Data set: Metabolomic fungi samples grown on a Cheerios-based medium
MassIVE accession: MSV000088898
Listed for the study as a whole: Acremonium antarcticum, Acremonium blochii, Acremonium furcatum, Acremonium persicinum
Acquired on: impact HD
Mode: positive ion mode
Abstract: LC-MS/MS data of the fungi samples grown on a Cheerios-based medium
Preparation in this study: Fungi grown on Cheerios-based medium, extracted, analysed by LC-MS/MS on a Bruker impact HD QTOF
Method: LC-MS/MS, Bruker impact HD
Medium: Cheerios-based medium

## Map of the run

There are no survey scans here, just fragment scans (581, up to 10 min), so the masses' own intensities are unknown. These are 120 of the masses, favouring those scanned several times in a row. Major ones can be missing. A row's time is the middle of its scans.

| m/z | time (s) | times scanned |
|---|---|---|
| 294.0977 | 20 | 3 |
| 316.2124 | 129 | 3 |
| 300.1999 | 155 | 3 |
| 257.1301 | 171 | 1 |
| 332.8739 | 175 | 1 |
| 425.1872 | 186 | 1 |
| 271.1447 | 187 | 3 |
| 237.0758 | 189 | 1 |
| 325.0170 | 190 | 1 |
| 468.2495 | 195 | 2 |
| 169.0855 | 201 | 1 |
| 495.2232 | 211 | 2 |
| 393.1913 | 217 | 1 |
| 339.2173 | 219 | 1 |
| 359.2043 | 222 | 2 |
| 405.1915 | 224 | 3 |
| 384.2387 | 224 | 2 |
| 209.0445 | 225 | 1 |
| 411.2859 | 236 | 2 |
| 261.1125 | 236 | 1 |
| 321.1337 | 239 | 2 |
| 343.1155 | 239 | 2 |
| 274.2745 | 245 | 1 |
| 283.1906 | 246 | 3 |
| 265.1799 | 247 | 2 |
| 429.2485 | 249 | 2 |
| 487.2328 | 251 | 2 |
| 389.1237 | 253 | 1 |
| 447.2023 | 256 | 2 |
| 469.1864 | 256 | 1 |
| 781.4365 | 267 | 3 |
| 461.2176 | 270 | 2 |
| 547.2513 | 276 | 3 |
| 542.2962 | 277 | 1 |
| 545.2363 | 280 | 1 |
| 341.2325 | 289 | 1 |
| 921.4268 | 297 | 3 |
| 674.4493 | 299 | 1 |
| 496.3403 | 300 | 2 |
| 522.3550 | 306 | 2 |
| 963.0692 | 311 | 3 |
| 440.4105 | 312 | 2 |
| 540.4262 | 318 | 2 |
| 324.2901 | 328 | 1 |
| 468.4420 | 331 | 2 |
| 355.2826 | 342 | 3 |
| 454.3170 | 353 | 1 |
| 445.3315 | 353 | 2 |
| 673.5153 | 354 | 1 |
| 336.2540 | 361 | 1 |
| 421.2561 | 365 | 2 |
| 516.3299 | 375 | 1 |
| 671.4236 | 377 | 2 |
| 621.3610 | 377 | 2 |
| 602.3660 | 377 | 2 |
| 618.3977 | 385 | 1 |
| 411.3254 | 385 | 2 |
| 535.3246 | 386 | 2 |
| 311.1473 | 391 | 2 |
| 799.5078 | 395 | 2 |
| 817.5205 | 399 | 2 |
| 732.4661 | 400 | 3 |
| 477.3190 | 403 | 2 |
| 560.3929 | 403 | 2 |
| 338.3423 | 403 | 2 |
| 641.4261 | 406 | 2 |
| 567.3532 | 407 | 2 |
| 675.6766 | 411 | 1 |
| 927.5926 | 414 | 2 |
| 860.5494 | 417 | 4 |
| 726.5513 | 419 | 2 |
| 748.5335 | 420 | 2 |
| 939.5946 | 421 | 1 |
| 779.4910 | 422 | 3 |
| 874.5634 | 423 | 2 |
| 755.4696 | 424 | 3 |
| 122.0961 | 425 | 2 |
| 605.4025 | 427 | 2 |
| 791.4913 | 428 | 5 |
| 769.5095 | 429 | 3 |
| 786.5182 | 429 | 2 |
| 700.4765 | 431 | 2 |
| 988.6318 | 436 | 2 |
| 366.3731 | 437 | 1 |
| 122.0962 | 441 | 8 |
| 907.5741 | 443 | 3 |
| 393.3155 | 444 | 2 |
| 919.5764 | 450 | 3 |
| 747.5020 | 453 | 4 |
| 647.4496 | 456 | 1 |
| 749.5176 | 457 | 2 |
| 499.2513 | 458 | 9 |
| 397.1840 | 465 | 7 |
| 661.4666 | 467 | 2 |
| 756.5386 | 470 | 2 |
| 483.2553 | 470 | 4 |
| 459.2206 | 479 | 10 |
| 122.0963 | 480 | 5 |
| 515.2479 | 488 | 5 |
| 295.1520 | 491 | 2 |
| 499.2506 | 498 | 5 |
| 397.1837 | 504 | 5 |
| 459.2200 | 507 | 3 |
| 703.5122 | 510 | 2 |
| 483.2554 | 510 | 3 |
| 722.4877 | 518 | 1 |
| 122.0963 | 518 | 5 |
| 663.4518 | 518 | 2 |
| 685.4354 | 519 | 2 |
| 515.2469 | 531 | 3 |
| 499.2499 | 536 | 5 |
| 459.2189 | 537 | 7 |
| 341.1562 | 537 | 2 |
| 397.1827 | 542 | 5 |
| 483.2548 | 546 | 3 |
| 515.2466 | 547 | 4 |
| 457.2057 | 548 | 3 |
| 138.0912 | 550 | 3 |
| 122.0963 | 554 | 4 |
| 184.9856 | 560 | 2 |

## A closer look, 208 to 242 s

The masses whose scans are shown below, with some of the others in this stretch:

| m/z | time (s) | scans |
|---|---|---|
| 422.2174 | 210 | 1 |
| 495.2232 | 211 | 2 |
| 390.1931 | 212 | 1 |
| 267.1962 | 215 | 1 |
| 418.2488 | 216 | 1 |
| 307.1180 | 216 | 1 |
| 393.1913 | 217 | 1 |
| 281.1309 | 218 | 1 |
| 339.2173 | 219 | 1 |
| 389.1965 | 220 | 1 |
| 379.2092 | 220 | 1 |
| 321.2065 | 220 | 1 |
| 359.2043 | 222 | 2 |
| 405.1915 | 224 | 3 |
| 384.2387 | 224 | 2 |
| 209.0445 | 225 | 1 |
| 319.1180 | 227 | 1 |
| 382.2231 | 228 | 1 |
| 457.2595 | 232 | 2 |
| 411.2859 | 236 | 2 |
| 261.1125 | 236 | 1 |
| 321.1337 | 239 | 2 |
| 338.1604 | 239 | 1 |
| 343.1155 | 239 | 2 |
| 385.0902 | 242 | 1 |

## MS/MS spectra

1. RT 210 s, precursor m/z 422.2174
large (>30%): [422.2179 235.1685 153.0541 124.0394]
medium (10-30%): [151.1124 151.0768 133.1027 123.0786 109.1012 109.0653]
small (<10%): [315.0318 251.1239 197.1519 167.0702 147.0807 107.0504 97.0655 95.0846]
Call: Small ions: 124.0394 C6H6NO2+, 109.1012 C8H13+. No formula scored well. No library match.

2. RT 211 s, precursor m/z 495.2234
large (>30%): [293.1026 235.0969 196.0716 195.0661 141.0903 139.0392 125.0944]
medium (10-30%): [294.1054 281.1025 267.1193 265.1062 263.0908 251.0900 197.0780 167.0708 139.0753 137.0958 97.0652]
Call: Best ion formula, uncertain: C25H35O10+.
Peaks:
- m/z 97.0652 C6H9O+
- m/z 137.0958 C9H13O+
- m/z 139.0392 C7H7O3+
- m/z 139.0753 C8H11O2+
- m/z 141.0903 C8H13O2+
- m/z 167.0708 C9H11O3+
- m/z 195.0661 C10H11O4+
- m/z 235.0969 C13H15O4+
- m/z 263.0908 C14H15O5+
- m/z 265.1062 C14H17O5+
- m/z 281.1025 C14H17O6+
- m/z 293.1026 C15H17O6+

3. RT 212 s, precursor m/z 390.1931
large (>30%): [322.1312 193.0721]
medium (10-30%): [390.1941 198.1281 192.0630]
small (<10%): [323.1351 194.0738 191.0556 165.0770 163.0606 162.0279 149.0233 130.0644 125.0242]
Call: Roquefortine C, C22H23N5O2, [M+H]+, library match (level 2). SMILES CC(C)(C=C)C12CC3C(O)=NC(=Cc4cnc[nH]4)C(=O)N3C1Nc1ccccc12. (Indoles and derivatives).
Peaks:
- m/z 130.0644 C9H8N+
- m/z 163.0606 C7H7N4O+
- m/z 165.0770 C7H9N4O+
- m/z 191.0556 C8H7N4O2+ (loss of C14H17N)
- m/z 193.0721 C8H9N4O2+ (loss of C14H15N)
- m/z 198.1281 C14H16N+ (loss of C8H8N4O2)
- m/z 390.1941 C22H24N5O2+ precursor

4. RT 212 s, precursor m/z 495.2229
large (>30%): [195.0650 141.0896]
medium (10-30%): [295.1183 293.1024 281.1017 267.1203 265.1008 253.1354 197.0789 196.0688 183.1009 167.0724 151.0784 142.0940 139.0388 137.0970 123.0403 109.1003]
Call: Small ions: 139.0388 C7H7O3+. No formula scored well. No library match.

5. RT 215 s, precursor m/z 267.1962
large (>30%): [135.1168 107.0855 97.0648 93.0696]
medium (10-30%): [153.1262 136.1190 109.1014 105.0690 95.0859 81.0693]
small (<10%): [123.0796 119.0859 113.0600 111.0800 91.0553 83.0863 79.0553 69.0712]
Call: C16H27O3+; most likely C16H26O3 as [M+H]+. No structure assigned.
Peaks:
- m/z 81.0693 C6H9+ (loss of C10H18O3)
- m/z 83.0863 C6H11+ (loss of C10H16O3)
- m/z 93.0696 C7H9+ (loss of C9H18O3)
- m/z 95.0859 C7H11+ (loss of C9H16O3)
- m/z 97.0648 C6H9O+ (loss of C10H18O2)
- m/z 105.0690 C8H9+ (loss of C8H18O3)
- m/z 107.0855 C8H11+ (loss of C8H16O3)
- m/z 109.1014 C8H13+ (loss of C8H14O3)
- m/z 111.0800 C7H11O+ (loss of C9H16O2)
- m/z 113.0600 C6H9O2+ (loss of C10H18O)
- m/z 119.0859 C9H11+ (loss of C7H16O3)
- m/z 123.0796 C8H11O+ (loss of C8H16O2)
- m/z 135.1168 C10H15+ (loss of C6H12O3)

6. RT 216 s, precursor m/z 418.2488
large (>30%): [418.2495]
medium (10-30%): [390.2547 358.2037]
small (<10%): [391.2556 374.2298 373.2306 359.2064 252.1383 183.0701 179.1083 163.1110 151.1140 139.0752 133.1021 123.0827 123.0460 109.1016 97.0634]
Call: C26H32N3O2+; most likely C26H31N3O2 as [M+H]+. No structure assigned. A better scan would help confirm this.
Possible structures for C26H31N3O2 [M+H]+ (probability):
- 6-epi-Stephacidin A, CC1(C)C=Cc2c(ccc3c4c([nH]c23)C(C)(C)C2CC35CCCN3CC2(C4)NC5=O)O1, p=25%
- CC(C)=CC(=O)c1cccc2c3c([nH]c12)C(C)(C)C1CC24CCCN2CC1(C3)NC4=O, p=12%
- CC1(C)C=Cc2cc3c4c([nH]c3cc2O1)C(C)(C)C1CC23CCCN2CC1(C4)NC3=O (in silico), p=3%
- something else, p=60%
Peaks:
- m/z 109.1016 C8H13+
- m/z 133.1021 C10H13+
- m/z 139.0752 C8H11O2+
- m/z 163.1110 C11H15O+
- m/z 252.1383 C17H18NO+ (loss of C9H14N2O)
- m/z 358.2037 C24H26N2O+•
- m/z 390.2547 C25H32N3O+ (loss of CO)
- m/z 418.2495 C26H32N3O2+ precursor

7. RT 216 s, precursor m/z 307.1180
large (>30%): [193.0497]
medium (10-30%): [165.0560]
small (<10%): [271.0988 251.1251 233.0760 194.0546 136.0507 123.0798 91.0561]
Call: Tentatively 6-O-Desmethyl-mycophenolic acid, CC(=CCc1c(O)c(C)c2c(c1O)C(=O)OC2)CCC(=O)O or a related isomer (C16H18O6, [M+H]+).
Possible structures for C16H18O6 [M+H]+ (probability):
- 6-O-Desmethyl-mycophenolic acid, CC(=CCc1c(O)c(C)c2c(c1O)C(=O)OC2)CCC(=O)O, p=44%
- COc1cc2c(c(O)c1CC=C(C)CCC(=O)O)C(=O)OC2, p=8%
- Cc1c2c(c(O)c3c1OC(C)(CCC(=O)O)CC3)C(=O)OC2, p=5%
- something else, p=43%
Peaks:
- m/z 123.0798 C8H11O+ (loss of C8H8O5)
- m/z 193.0497 C10H9O4+ (loss of C6H10O2)

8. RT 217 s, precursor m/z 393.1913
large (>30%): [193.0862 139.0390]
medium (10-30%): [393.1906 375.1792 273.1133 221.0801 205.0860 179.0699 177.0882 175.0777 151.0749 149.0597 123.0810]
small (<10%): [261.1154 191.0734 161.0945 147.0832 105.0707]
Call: The ion is C21H29O7+.
Peaks:
- m/z 105.0707 C8H9+
- m/z 123.0810 C8H11O+
- m/z 139.0390 C7H7O3+
- m/z 149.0597 C9H9O2+
- m/z 151.0749 C9H11O2+
- m/z 179.0699 C10H11O3+
- m/z 193.0862 C11H13O3+
- m/z 205.0860 C12H13O3+ (loss of C9H16O4)
- m/z 221.0801 C12H13O4+ (loss of C9H16O3)
- m/z 375.1792 C21H27O6+ (loss of H2O)
- m/z 393.1906 C21H29O7+ precursor

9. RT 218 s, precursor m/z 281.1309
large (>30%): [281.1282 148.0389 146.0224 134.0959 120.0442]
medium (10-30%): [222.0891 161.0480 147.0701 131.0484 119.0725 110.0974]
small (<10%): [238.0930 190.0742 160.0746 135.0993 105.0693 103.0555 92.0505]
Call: Small ions: 148.0389 C8H6NO2+, 134.0959 C9H12N+. No formula scored well. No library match.

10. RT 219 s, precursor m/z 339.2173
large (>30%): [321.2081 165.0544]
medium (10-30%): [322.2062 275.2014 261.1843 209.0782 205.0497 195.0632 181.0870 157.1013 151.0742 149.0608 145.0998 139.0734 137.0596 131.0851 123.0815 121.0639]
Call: Best ion formula, uncertain: C19H31O5+.

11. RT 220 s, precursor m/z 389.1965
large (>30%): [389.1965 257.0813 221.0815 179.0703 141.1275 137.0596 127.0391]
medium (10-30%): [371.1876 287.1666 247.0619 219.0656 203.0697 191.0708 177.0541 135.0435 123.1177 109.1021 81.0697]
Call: The ion is C22H29O6+.
Peaks:
- m/z 81.0697 C6H9+
- m/z 109.1021 C8H13+
- m/z 123.1177 C9H15+
- m/z 127.0391 C6H7O3+
- m/z 135.0435 C8H7O2+
- m/z 141.1275 C9H17O+
- m/z 177.0541 C10H9O3+
- m/z 179.0703 C10H11O3+
- m/z 191.0708 C11H11O3+ (loss of C11H18O3)
- m/z 203.0697 C12H11O3+ (loss of C10H18O3)
- m/z 219.0656 C12H11O4+ (loss of C10H18O2)
- m/z 221.0815 C12H13O4+ (loss of C10H16O2)
- m/z 257.0813 C15H13O4+ (loss of C7H16O2)
- m/z 389.1965 C22H29O6+ precursor

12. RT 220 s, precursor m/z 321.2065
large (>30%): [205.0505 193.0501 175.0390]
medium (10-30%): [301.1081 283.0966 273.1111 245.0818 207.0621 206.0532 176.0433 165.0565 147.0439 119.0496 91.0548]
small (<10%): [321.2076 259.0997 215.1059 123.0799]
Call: Best ion formula, uncertain: C19H29O4+.
Peaks:
- m/z 91.0548 C7H7+
- m/z 119.0496 C8H7O+
- m/z 123.0799 C8H11O+ (loss of C11H18O3)
- m/z 147.0439 C9H7O2+ (loss of C10H22O2)
- m/z 175.0390 C10H7O3+
- m/z 193.0501 C10H9O4+ (loss of C9H20)
- m/z 321.2076 C19H29O4+ precursor

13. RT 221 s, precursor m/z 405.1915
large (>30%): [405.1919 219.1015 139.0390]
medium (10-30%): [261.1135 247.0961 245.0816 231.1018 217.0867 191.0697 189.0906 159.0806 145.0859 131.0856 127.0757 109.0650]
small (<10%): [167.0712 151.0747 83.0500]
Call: C22H29O7+; most likely C22H28O7 as [M+H]+. No structure assigned.
Possible structures for C22H28O7 [M+H]+ (probability):
- Asteltoxin C, COc1cc(=O)oc(C=CC=CC=CC2OC3OC(C)C(C)(O)C3(C)C2O)c1C, p=9%
- COc1cc(=O)oc(C=CC=CC=CC2OC3(C)C(C)OC(C)(C2O)C3O)c1C, p=9%
- COc1cc(C=CC=CC=CC2(C)OC3(C)C(C)OC(C)(C2O)C3O)oc(=O)c1, p=4%
- something else, p=78%
Peaks:
- m/z 83.0500 C5H7O+
- m/z 109.0650 C7H9O+
- m/z 127.0757 C7H11O2+
- m/z 131.0856 C10H11+
- m/z 139.0390 C7H7O3+
- m/z 145.0859 C7H13O3+
- m/z 151.0747 C9H11O2+
- m/z 159.0806 C11H11O+
- m/z 167.0712 C9H11O3+
- m/z 189.0906 C12H13O2+
- m/z 191.0697 C11H11O3+
- m/z 217.0867 C13H13O3+ (loss of C9H16O4)
- m/z 219.1015 C13H15O3+ (loss of C9H14O4)
- m/z 231.1018 C14H15O3+ (loss of C8H14O4)
- m/z 245.0816 C14H13O4+ (loss of C8H16O3)
- m/z 247.0961 C14H15O4+ (loss of C8H14O3)
- m/z 405.1919 C22H29O7+ precursor

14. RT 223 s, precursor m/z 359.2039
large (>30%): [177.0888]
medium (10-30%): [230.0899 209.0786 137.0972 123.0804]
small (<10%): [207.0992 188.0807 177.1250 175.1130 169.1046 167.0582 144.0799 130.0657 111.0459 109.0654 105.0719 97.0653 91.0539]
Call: Best ion formula, uncertain: C22H31O2S+. A better scan would help confirm this. Much of the strong signal is not assigned to this ion.

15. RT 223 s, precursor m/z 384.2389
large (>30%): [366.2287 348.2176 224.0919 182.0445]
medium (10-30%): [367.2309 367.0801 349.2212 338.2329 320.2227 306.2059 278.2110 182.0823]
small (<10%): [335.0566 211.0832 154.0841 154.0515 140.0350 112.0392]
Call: The ion is C20H34NO6+.
Peaks:
- m/z 112.0392 C5H6NO2+
- m/z 140.0350 C6H6NO3+
- m/z 182.0445 C8H8NO4+
- m/z 224.0919 C11H14NO4+ (loss of C9H20O2)
- m/z 278.2110 C17H28NO2+ (loss of C3H6O4)
- m/z 306.2059 C18H28NO3+ (loss of C2H6O3)
- m/z 320.2227 C19H30NO3+ (loss of CH2O2 + H2O)
- m/z 338.2329 C19H32NO4+ (loss of CH2O2)
- m/z 348.2176 C20H30NO4+ (loss of 2 H2O)
- m/z 366.2287 C20H32NO5+ (loss of H2O)

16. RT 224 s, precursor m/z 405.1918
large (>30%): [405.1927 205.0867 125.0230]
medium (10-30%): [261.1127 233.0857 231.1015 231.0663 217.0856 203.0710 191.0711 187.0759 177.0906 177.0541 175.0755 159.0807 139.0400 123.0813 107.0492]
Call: Best ion formula, uncertain: C22H29O7+.
Possible structures for C22H28O7 [M+H]+ (probability):
- COc1cc(C=CC=CC=CC2(C)OC3(C)C(C)OC(C)(C2O)C3O)oc(=O)c1, p=8%
- Varioxiranol L, CCC1OC2OC(C=CC=CC=Cc3cc(OC)cc(=O)o3)C(O)C2(C)C1(C)O, p=4%
- something else, p=88%
Peaks:
- m/z 107.0492 C7H7O+
- m/z 123.0813 C8H11O+
- m/z 125.0230 C6H5O3+
- m/z 159.0807 C11H11O+
- m/z 175.0755 C11H11O2+
- m/z 177.0541 C10H9O3+
- m/z 177.0906 C11H13O2+
- m/z 187.0759 C12H11O2+
- m/z 191.0711 C11H11O3+
- m/z 203.0710 C12H11O3+
- m/z 205.0867 C12H13O3+
- m/z 217.0856 C13H13O3+ (loss of C9H16O4)
- m/z 231.1015 C14H15O3+ (loss of C8H14O4)
- m/z 261.1127 C15H17O4+ (loss of C7H12O3)
- m/z 405.1927 C22H29O7+ precursor

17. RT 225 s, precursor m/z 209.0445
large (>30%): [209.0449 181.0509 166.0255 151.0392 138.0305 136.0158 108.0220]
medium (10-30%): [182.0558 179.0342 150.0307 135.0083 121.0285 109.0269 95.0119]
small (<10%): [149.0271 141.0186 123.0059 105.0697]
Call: The ion is C10H9O5+.
Possible structures (probability):
- 5,6-dimethoxy-1-benzofuran-4,7-dione, COC1=C(OC)C(=O)c2occc2C1=O as [M+H]+, p=10%
- COC(=O)c1cc(O)cc(OC)c1C(=O)O as [M+H-H2O]+ (in silico), p=9%
- 4,6-dimethoxy-1-benzofuran-2,3-dione, COc1cc(OC)c2c(c1)OC(=O)C2=O as [M+H]+, p=6%
- something else, p=75%
Peaks:
- m/z 95.0119 C5H3O2+ (loss of C5H6O3)
- m/z 121.0285 C7H5O2+ (loss of C3H4O3)
- m/z 136.0158 C7H4O3+•
- m/z 138.0305 C7H6O3+•
- m/z 141.0186 C6H5O4+ (loss of C4H4O)
- m/z 150.0307 C8H6O3+•
- m/z 151.0392 C8H7O3+ (loss of C2H2O2)
- m/z 166.0255 C8H6O4+•
- m/z 179.0342 C9H7O4+ (loss of CH2O)
- m/z 209.0449 C10H9O5+ precursor

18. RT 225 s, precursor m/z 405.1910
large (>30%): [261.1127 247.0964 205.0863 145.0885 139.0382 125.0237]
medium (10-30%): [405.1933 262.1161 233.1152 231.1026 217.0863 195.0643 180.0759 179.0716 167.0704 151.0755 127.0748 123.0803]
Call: Tentatively COc1cc(=O)oc(C=CC=CC=CC2OC3(C)C(C)OC(C)(C2O)C3O)c1C or a related isomer (C22H28O7, [M+H]+).
Possible structures for C22H28O7 [M+H]+ (probability):
- COc1cc(=O)oc(C=CC=CC=CC2OC3(C)C(C)OC(C)(C2O)C3O)c1C, p=30%
- COc1cc(C=CC=CC=CC2(C)OC3(C)C(C)OC(C)(C2O)C3O)oc(=O)c1, p=13%
- Asteltoxin C, COc1cc(=O)oc(C=CC=CC=CC2OC3OC(C)C(C)(O)C3(C)C2O)c1C, p=6%
- something else, p=51%
Peaks:
- m/z 123.0803 C8H11O+
- m/z 125.0237 C6H5O3+
- m/z 127.0748 C7H11O2+
- m/z 139.0382 C7H7O3+
- m/z 151.0755 C9H11O2+
- m/z 167.0704 C9H11O3+
- m/z 195.0643 C10H11O4+
- m/z 205.0863 C12H13O3+
- m/z 217.0863 C13H13O3+ (loss of C9H16O4)
- m/z 247.0964 C14H15O4+ (loss of C8H14O3)
- m/z 261.1127 C15H17O4+ (loss of C7H12O3)
- m/z 405.1933 C22H29O7+ precursor

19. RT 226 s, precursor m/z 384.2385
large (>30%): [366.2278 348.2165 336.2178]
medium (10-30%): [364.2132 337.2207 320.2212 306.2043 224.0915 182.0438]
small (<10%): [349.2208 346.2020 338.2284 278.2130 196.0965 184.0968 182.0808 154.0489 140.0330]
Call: The ion is C20H34NO6+.
Peaks:
- m/z 182.0808 C9H12NO3+
- m/z 184.0968 C9H14NO3+
- m/z 196.0965 C10H14NO3+ (loss of C10H20O3)
- m/z 224.0915 C11H14NO4+ (loss of C9H20O2)
- m/z 320.2212 C19H30NO3+ (loss of CH2O2 + H2O)
- m/z 336.2178 C19H30NO4+ (loss of CH4O2)
- m/z 348.2165 C20H30NO4+ (loss of 2 H2O)
- m/z 366.2278 C20H32NO5+ (loss of H2O)

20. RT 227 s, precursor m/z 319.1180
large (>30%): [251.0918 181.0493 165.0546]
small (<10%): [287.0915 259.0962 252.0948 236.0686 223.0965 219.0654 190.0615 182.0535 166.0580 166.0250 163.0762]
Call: C17H18O6, seen as [M+H]+. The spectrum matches Dechlorogriseofulvin, COC1=CC(=O)CC(C)C12Oc1cc(OC)cc(OC)c1C2=O (MSI level 2). (Organoheterocyclic compounds / Benzofurans).
Peaks:
- m/z 163.0762 C10H11O2+ (loss of C7H8O4)
- m/z 165.0546 C9H9O3+ (loss of C8H10O3)
- m/z 181.0493 C9H9O4+ (loss of C8H10O2)
- m/z 219.0654 C12H11O4+ (loss of C5H8O2)
- m/z 223.0965 C12H15O4+ (loss of C5H4O2)
- m/z 251.0918 C13H15O5+ (loss of C4H4O)
- m/z 259.0962 C15H15O4+ (loss of C2H4O2)
- m/z 287.0915 C16H15O5+ (loss of CH4O)

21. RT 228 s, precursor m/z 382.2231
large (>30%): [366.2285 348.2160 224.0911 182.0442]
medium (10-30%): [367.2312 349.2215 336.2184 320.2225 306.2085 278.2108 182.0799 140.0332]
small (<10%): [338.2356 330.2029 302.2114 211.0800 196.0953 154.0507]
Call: C20H32NO6+; most likely C20H31NO6 as [M+H]+. No structure assigned.

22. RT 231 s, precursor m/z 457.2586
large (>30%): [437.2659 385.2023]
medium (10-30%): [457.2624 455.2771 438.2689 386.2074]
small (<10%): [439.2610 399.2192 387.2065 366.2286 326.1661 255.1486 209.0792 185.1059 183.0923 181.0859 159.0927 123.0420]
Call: Best ion formula, uncertain: C27H37O6+.

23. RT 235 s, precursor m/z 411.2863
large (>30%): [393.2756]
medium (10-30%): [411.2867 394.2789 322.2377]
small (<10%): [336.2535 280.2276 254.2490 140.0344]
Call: The ion is C22H39N2O5+.
Peaks:
- m/z 140.0344 C6H6NO3+
- m/z 280.2276 C17H30NO2+ (loss of C5H9NO3)
- m/z 322.2377 C19H32NO3+ (loss of C3H7NO2)
- m/z 336.2535 C20H34NO3+ (loss of C2H5NO2)
- m/z 393.2756 C22H37N2O4+ (loss of H2O)
- m/z 411.2867 C22H39N2O5+ precursor

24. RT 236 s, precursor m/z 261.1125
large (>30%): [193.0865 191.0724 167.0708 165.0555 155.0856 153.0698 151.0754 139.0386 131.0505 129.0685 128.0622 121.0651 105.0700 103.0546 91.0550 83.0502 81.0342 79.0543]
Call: C15H17O4+; most likely C15H16O4 as [M+H]+. No structure assigned.
Possible structures for C15H16O4 [M+H]+ (probability):
- Citreopyrone D, COc1cc(=O)oc(C=CC=CC=CC(C)=O)c1C, p=30%
- something else, p=70%
Peaks:
- m/z 79.0543 C6H7+ (loss of C9H10O4)
- m/z 81.0342 C5H5O+ (loss of C10H12O3)
- m/z 91.0550 C7H7+ (loss of C8H10O4)
- m/z 103.0546 C8H7+ (loss of C7H10O4)
- m/z 105.0700 C8H9+ (loss of C7H8O4)
- m/z 121.0651 C8H9O+ (loss of C7H8O3)
- m/z 128.0622 C10H8+•
- m/z 139.0386 C7H7O3+ (loss of C8H10O)
- m/z 151.0754 C9H11O2+ (loss of C6H6O2)
- m/z 153.0698 C12H9+ (loss of C3H8O4)
- m/z 155.0856 C12H11+ (loss of C3H6O4)
- m/z 165.0555 C9H9O3+ (loss of C6H8O)
- m/z 167.0708 C9H11O3+ (loss of C6H6O)
- m/z 193.0865 C11H13O3+ (loss of C4H4O)

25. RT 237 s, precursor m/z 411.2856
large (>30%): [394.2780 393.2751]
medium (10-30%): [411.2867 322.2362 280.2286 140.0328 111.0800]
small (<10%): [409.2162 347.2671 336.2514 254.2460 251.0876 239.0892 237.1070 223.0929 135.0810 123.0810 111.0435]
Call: C22H39N2O5+; most likely C22H38N2O5 as [M+H]+. No structure assigned.
Peaks:
- m/z 111.0435 C6H7O2+
- m/z 111.0800 C7H11O+
- m/z 123.0810 C8H11O+
- m/z 135.0810 C9H11O+
- m/z 393.2751 C22H37N2O4+ (loss of H2O)
- m/z 411.2867 C22H39N2O5+ precursor

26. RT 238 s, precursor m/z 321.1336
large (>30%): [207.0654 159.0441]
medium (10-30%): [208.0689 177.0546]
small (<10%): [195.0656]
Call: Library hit: mycophenolic acid; C17H20O6; [M+H]+; O=C1OCc2c(C)c(OC)c(CC=C(C)CCC(=O)O)c(O)c21. Class: Organoheterocyclic compounds / Isocoumarans.
Peaks:
- m/z 159.0441 C10H7O2+ (loss of C7H14O4)
- m/z 177.0546 C10H9O3+ (loss of C7H12O3)
- m/z 195.0656 C10H11O4+ (loss of C7H10O2)
- m/z 207.0654 C11H11O4+ (loss of C6H10O2)

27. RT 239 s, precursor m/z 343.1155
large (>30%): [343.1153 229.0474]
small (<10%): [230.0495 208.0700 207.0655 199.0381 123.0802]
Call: Appears at about the same time as scan 26, and the two masses fit one molecule, C17H20O6, as [M+H]+ there and [M+Na]+ here. [M+Na]+ of C17H20O6; best candidate, uncertain: mycophenolic acid, COc1c(C)c2c(c(O)c1CC=C(C)CCC(=O)O)C(=O)OC2. Likely class: Isocoumarans.
Possible structures for C17H20O6 [M+Na]+ (probability):
- mycophenolic acid, COc1c(C)c2c(c(O)c1CC=C(C)CCC(=O)O)C(=O)OC2, p=56%
- COc1c(C)c2c(c(O)c1CCC1(C)CCC(=O)O1)C(=O)OC2, p=13%
- COc1c(C)c2c(c(O)c1CC=C(C)CCC(=O)O)CC(=O)O2, p=8%
- COc1c(C)c2c(c3c1CCC(C)(CCC(=O)O)O3)C(=O)OC2, p=4%
- something else, p=19%
Peaks:
- m/z 123.0802 C8H11O+
- m/z 199.0381 C12H7O3+
- m/z 207.0655 C11H11O4+ (loss of C6H9NaO2)
- m/z 229.0474 C11H10NaO4+ (loss of C6H10O2)
- m/z 343.1153 C17H20NaO6+ precursor

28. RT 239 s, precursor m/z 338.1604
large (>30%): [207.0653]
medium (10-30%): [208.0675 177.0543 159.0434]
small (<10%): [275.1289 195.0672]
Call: Appears at about the same time as scan 26, and together they fit one molecule, C17H20O6, as [M+H]+ there and [M+NH4]+ here. mycophenolic acid, C17H20O6, [M+NH4]+, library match (level 2). SMILES COc1c(C)c2c(c(O)c1CC=C(C)CCC(=O)O)C(=O)OC2. (Isocoumarans).
Peaks:
- m/z 159.0434 C10H7O2+ (loss of C7H17NO4)
- m/z 177.0543 C10H9O3+ (loss of C7H15NO3)
- m/z 207.0653 C11H11O4+ (loss of C6H13NO2)

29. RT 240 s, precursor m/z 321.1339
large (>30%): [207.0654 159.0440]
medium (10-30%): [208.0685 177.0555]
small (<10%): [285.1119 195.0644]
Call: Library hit: mycophenolic acid; C17H20O6; [M+H]+; COc1c(C)c2c(c(O)c1CC=C(C)CCC(=O)O)C(=O)OC2. (Organoheterocyclic compounds / Isocoumarans).
Peaks:
- m/z 159.0440 C10H7O2+ (loss of C7H14O4)
- m/z 177.0555 C10H9O3+ (loss of C7H12O3)
- m/z 195.0644 C10H11O4+ (loss of C7H10O2)
- m/z 207.0654 C11H11O4+ (loss of C6H10O2)
- m/z 285.1119 C17H17O4+ (loss of 2 H2O)

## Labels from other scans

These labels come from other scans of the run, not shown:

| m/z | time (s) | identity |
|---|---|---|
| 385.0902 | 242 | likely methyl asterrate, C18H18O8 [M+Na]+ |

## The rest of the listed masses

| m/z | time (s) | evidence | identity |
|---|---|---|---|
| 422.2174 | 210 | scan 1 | unassigned |
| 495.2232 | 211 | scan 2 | tentatively C25H35O10+ |
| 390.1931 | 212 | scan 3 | putatively Roquefortine C, C22H23N5O2 [M+H]+ |
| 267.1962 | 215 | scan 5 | probably C16H26O3 [M+H]+ |
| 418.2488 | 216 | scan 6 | probably C26H31N3O2 [M+H]+ |
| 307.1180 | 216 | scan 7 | tentatively 6-O-Desmethyl-mycophenolic acid or an isomer, C16H18O6 [M+H]+ |
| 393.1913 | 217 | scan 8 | C21H29O7+ |
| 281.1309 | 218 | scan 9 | unassigned |
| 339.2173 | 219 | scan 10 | tentatively C19H31O5+ |
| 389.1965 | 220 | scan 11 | C22H29O6+ |
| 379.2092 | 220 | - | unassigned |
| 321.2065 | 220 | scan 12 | tentatively C19H29O4+ |
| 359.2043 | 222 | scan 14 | tentatively C22H31O2S+ (the spectrum may be mixed) |
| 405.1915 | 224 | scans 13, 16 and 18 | tentatively COc1cc(=O)oc(C=CC=CC=CC2OC3(C)C(C)OC(C)(C2O)C3O)c1C or an isomer, C22H28O7 [M+H]+ |
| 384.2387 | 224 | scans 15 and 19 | C20H34NO6+ |
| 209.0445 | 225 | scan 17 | C10H9O5+ |
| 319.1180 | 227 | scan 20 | putatively Dechlorogriseofulvin, C17H18O6 [M+H]+ |
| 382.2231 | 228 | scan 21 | probably C20H31NO6 [M+H]+ |
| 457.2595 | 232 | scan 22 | tentatively C27H37O6+ |
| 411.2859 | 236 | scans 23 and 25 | probably C22H38N2O5 [M+H]+ |
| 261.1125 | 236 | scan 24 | probably C15H16O4 [M+H]+ |
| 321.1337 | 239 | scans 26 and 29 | putatively mycophenolic acid, C17H20O6 [M+H]+ |
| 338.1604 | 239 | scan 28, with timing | probably [M+NH4]+ of the molecule that gives 321.1337 (putatively mycophenolic acid) |
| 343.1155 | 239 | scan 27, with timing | probably [M+Na]+ of the molecule that gives 321.1337 (putatively mycophenolic acid) |

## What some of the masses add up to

- At 239 s, 3 masses probably come from one molecule, putatively mycophenolic acid (C17H20O6): 321.1337 [M+H]+, 343.1155 [M+Na]+ and 338.1604 [M+NH4]+.